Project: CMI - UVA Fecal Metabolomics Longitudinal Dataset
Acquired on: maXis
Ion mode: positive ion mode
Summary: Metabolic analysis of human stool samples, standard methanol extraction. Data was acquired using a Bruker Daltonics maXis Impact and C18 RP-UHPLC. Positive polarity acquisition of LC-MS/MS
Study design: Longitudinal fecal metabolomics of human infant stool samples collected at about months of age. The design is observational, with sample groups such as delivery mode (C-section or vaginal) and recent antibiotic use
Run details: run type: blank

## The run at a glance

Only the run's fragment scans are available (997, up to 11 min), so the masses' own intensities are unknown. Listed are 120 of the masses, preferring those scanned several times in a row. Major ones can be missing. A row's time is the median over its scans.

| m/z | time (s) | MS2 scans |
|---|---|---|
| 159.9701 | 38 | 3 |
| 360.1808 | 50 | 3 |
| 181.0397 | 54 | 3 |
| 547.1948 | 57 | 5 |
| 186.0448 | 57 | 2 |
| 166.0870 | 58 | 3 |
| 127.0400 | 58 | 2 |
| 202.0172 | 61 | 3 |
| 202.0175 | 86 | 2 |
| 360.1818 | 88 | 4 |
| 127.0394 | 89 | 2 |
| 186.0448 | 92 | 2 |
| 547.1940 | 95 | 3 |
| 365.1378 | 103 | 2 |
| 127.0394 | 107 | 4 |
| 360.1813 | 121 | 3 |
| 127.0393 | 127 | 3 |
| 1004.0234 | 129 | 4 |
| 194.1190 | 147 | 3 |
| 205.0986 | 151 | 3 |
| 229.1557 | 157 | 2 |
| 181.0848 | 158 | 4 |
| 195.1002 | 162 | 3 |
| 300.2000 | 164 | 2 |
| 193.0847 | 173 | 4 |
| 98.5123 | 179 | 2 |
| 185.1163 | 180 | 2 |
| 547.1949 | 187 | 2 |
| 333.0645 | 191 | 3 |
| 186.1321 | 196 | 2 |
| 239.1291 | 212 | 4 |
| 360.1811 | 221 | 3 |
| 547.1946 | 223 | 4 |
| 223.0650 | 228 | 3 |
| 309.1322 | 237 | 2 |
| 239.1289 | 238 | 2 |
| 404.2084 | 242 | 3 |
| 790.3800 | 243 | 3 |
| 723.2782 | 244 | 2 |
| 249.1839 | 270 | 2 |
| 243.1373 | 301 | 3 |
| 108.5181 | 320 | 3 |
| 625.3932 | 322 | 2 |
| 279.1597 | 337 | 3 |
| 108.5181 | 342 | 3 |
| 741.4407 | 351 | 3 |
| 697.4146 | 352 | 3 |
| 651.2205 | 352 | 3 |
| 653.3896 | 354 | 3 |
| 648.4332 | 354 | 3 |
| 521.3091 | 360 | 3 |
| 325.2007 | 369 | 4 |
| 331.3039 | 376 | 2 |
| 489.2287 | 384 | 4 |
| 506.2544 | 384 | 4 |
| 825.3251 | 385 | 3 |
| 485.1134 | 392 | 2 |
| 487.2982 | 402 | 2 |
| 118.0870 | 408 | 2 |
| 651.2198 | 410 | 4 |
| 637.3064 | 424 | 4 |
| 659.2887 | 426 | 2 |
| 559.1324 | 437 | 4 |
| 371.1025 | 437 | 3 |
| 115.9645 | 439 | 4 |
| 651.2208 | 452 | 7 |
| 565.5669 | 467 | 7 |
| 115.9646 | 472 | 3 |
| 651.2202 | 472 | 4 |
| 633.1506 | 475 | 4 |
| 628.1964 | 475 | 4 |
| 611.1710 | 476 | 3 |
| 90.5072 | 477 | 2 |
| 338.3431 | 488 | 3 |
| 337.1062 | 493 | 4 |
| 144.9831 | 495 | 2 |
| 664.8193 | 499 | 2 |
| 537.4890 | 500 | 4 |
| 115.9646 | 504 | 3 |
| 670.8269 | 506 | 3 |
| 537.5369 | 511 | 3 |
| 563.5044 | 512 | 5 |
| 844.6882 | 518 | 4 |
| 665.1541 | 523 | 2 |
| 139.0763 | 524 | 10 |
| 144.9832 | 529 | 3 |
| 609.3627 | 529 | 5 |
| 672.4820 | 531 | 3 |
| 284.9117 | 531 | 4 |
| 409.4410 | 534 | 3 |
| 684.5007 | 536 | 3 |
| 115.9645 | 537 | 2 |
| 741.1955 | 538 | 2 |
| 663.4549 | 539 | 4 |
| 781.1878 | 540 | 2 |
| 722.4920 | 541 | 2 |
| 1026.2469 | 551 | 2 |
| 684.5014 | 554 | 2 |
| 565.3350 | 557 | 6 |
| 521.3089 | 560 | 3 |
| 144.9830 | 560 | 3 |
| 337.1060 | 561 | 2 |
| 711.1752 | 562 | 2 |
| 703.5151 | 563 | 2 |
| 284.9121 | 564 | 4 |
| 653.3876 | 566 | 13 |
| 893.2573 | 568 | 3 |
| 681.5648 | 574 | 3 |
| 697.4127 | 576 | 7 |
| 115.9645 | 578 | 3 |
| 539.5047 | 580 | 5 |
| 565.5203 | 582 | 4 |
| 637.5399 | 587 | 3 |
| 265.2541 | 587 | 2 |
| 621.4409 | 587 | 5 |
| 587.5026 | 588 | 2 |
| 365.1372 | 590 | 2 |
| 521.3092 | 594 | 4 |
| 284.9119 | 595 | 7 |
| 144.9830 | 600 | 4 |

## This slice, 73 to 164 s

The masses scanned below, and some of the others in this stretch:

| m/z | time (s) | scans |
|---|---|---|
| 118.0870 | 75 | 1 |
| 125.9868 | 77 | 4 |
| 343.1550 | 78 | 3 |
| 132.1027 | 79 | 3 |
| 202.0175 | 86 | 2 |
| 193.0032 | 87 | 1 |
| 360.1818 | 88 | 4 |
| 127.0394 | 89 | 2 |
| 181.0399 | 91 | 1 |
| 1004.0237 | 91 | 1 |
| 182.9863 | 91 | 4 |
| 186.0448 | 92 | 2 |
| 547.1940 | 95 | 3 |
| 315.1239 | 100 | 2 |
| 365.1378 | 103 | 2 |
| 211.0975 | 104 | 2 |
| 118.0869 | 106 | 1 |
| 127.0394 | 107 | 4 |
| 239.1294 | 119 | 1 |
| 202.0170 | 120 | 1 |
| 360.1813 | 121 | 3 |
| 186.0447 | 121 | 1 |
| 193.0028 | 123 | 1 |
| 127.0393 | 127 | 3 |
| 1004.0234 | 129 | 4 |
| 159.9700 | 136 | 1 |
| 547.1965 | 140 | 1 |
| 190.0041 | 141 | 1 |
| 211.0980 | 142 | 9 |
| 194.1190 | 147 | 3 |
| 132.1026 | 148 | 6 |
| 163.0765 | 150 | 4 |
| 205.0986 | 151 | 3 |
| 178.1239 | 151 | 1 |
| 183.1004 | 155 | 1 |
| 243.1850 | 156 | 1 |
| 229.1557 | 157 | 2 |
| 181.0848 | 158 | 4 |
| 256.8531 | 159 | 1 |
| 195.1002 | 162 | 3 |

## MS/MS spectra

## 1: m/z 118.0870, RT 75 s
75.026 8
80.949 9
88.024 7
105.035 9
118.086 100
Best ion formula, uncertain: C5H12NO2+.

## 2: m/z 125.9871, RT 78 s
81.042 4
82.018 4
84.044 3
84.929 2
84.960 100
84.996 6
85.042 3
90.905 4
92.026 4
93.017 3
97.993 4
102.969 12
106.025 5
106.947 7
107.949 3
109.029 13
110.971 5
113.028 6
Reads as inorganic or metal-containing ion.

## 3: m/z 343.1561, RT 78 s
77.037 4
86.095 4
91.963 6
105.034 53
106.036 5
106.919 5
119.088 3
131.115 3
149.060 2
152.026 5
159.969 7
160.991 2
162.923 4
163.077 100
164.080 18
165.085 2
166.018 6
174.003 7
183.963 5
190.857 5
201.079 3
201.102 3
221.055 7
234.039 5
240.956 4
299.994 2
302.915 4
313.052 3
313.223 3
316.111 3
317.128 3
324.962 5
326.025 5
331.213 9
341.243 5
Ion formula C20H23O5+; adduct and structure open. This scan alone may not settle the call.

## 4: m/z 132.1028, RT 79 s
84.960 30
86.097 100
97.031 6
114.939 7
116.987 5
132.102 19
Ion C6H14NO2+, likely [M+H]+ of C6H13NO2; structure open.
Annotated peaks: m/z 132.102 C6H14NO2+ precursor; m/z 86.097 C5H12N+ loss of CH2O2
Candidates for C6H13NO2 [M+H]+, with the chance of each: Isoleucine, CCC(C)C(N)C(=O)O: 19%; Leucine, CC(C)CC(N)C(=O)O: 4%; not listed: 77%

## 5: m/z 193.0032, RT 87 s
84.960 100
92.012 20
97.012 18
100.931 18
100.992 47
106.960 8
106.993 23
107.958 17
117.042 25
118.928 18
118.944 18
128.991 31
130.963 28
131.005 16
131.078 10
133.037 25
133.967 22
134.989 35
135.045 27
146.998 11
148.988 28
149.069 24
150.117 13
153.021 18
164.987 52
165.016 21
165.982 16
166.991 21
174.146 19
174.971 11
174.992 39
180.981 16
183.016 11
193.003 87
Precursor loses H2O to 174.992, CH2O2 to 146.998.

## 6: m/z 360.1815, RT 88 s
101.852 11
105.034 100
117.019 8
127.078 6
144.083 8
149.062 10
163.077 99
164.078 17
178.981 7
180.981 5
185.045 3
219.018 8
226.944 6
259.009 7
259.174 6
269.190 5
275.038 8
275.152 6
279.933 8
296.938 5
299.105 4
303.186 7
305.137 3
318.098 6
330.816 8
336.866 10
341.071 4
Ion formula C20H26NO5+; adduct and structure open. This scan alone may not settle the call.

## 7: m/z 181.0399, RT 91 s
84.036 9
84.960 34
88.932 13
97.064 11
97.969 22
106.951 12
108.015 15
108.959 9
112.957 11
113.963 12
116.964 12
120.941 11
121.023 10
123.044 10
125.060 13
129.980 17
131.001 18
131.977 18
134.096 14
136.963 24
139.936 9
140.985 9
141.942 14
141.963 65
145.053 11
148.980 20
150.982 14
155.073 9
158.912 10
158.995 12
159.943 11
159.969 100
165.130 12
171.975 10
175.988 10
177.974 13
Reads as inorganic or metal-containing ion. This scan alone may not settle the call.

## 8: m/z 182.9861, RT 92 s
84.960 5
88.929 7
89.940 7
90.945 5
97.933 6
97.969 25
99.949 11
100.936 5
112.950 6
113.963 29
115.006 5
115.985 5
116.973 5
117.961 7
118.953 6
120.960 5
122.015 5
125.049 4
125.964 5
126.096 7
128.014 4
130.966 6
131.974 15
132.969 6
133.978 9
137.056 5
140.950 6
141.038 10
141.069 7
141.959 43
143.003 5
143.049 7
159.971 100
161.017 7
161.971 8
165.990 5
Reads as inorganic or metal-containing ion. This scan alone may not settle the call.

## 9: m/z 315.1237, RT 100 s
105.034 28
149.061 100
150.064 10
Likely Diethylene glycol dibenzoate, O=C(OCCOCCOC(=O)c1ccccc1)c1ccccc1 (C18H18O5, [M+H]+).
Annotated peaks: m/z 149.061 C9H9O2+ (piece *CCOC(=O)c1ccccc1); m/z 105.034 C7H5O+ benzoyl
Candidates for C18H18O5 [M+H]+, with the chance of each: Diethylene glycol dibenzoate, O=C(OCCOCCOC(=O)c1ccccc1)c1ccccc1: 84%; not listed: 16%

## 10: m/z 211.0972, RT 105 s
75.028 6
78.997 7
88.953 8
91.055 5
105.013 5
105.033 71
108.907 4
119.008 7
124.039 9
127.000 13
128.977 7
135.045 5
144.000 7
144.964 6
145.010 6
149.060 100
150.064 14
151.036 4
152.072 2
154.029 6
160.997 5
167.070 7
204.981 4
Likely 2-(2-Hydroxyethoxy)ethyl benzoate, O=C(OCCOCCO)c1ccccc1 (C11H14O4, [M+H]+). Class: Benzene and substituted derivatives. This scan alone may not settle the call.
Annotated peaks: m/z 167.070 C9H11O3+ loss of C2H4O; m/z 149.060 C9H9O2+ (piece *CCOC(=O)c1ccccc1); m/z 135.045 C8H7O2+ (piece *COC(=O)c1ccccc1); m/z 105.033 C7H5O+ benzoyl; m/z 91.055 C7H7+ loss of C4H8O4
Candidates for C11H14O4 [M+H]+, with the chance of each: 2-(2-Hydroxyethoxy)ethyl benzoate, O=C(OCCOCCO)c1ccccc1: 76%; not listed: 24%

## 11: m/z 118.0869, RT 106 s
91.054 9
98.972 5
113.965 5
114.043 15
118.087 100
Best ion formula, uncertain: C5H12NO2+.

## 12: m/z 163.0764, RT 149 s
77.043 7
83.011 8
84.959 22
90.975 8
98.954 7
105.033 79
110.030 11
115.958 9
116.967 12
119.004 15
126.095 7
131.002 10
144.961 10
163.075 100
Best ion formula, uncertain: C10H11O2+. This scan alone may not settle the call.

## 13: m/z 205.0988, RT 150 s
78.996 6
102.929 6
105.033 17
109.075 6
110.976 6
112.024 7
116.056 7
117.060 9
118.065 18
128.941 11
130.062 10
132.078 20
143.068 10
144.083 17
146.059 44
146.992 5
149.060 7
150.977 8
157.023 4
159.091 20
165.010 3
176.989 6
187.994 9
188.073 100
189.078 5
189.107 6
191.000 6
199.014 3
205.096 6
Ion formula C11H13N2O2+; adduct and structure open. This scan alone may not settle the call.

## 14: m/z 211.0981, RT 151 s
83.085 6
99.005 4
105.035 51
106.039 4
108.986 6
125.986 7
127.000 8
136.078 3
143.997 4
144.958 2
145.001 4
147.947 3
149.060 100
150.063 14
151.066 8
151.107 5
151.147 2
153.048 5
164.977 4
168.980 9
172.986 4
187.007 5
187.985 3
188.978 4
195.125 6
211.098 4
Likely 2-(2-Hydroxyethoxy)ethyl benzoate, O=C(OCCOCCO)c1ccccc1 (C11H14O4, [M+H]+). Class: Benzene and substituted derivatives. This scan alone may not settle the call.
Annotated peaks: m/z 211.098 C11H15O4+ precursor; m/z 149.060 C9H9O2+ (piece *CCOC(=O)c1ccccc1); m/z 83.085 C6H11+ loss of C5H4O4
Candidates for C11H14O4 [M+H]+, with the chance of each: 2-(2-Hydroxyethoxy)ethyl benzoate, O=C(OCCOCCO)c1ccccc1: 70%; not listed: 30%

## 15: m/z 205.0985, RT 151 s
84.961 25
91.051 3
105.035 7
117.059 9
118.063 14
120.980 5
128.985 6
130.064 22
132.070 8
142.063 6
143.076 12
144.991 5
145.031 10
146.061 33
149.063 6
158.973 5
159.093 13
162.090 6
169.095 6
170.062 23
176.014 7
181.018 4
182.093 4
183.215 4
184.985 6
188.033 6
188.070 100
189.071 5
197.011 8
Ion C11H13N2O2+, likely [M+H]+ of C11H12N2O2; structure open. This scan alone may not settle the call.
Annotated peaks: m/z 188.070 C11H10NO2+ loss of NH3; m/z 162.090 C10H12NO+ loss of HNCO; m/z 130.064 C9H8N+ loss of C2H5NO2; m/z 105.035 C7H5O+ loss of C4H8N2O
Candidates for C11H12N2O2 [M+H]+, with the chance of each: Tryptophan, NC(Cc1c[nH]c2ccccc12)C(=O)O: 20%; 2-(1H-indol-3-ylmethylamino)acetic acid, O=C(O)CNCc1c[nH]c2ccccc12: 4%; not listed: 76%

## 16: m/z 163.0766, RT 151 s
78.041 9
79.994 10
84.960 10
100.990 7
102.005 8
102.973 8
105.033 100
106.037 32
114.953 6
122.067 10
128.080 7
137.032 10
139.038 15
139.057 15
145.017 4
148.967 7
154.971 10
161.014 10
Ion formula C10H11O2+; adduct and structure open. This scan alone may not settle the call.

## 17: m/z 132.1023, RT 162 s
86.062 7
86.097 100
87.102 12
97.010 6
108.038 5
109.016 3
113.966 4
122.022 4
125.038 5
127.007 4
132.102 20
Tentatively Leucine, CC(C)CC(N)C(=O)O or a related isomer (C6H13NO2, [M+H]+). Class: Carboxylic acids and derivatives. This scan alone may not settle the call.
Annotated peaks: m/z 132.102 C6H14NO2+ precursor; m/z 86.097 C5H12N+ loss of CH2O2

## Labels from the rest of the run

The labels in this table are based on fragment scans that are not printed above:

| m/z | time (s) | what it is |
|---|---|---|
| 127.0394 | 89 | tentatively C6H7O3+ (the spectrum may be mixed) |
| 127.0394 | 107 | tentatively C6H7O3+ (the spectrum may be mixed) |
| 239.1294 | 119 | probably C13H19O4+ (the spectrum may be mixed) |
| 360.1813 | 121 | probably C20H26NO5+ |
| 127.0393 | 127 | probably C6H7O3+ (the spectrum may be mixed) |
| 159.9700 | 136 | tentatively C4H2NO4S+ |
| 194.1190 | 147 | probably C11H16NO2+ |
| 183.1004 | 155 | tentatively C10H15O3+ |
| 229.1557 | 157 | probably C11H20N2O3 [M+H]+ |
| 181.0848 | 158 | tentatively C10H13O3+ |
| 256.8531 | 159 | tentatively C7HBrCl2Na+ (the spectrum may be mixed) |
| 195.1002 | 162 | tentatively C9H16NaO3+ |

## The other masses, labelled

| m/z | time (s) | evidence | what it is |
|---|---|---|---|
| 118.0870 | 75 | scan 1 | tentatively C5H12NO2+ |
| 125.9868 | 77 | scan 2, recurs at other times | probably an inorganic or metal-containing ion (perhaps background, or a peak's tail) |
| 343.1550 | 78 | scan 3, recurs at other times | probably C20H23O5+ (perhaps background, or a peak's tail) |
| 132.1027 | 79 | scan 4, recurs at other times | probably C6H13NO2 [M+H]+ (perhaps background, or a peak's tail) |
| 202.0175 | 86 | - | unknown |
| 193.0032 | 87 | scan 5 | unknown |
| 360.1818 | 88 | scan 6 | probably C20H26NO5+ |
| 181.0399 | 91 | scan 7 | probably an inorganic or metal-containing ion |
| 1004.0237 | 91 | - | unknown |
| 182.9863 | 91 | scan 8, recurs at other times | probably an inorganic or metal-containing ion (perhaps background, or a peak's tail) |
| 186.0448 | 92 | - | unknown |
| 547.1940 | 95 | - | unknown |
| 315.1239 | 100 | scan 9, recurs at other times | likely Diethylene glycol dibenzoate, C18H18O5 [M+H]+, usually a lab contaminant (perhaps background, or a peak's tail) |
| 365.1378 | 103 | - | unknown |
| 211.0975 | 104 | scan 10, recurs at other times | likely 2-(2-Hydroxyethoxy)ethyl benzoate, C11H14O4 [M+H]+, usually a lab contaminant (perhaps background, or a peak's tail) |
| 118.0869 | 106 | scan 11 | tentatively C5H12NO2+ |
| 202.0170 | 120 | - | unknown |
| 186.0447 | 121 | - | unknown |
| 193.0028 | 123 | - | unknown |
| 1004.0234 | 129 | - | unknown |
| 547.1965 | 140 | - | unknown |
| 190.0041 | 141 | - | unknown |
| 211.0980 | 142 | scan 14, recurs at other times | likely 2-(2-Hydroxyethoxy)ethyl benzoate, C11H14O4 [M+H]+, usually a lab contaminant (perhaps background, or a peak's tail) |
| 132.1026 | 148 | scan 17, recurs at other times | tentatively Leucine or an isomer, C6H13NO2 [M+H]+ (perhaps background, or a peak's tail) |
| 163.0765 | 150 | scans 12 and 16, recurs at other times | tentatively C10H11O2+ (perhaps background, or a peak's tail) |
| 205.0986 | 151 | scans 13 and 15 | probably C11H12N2O2 [M+H]+ |
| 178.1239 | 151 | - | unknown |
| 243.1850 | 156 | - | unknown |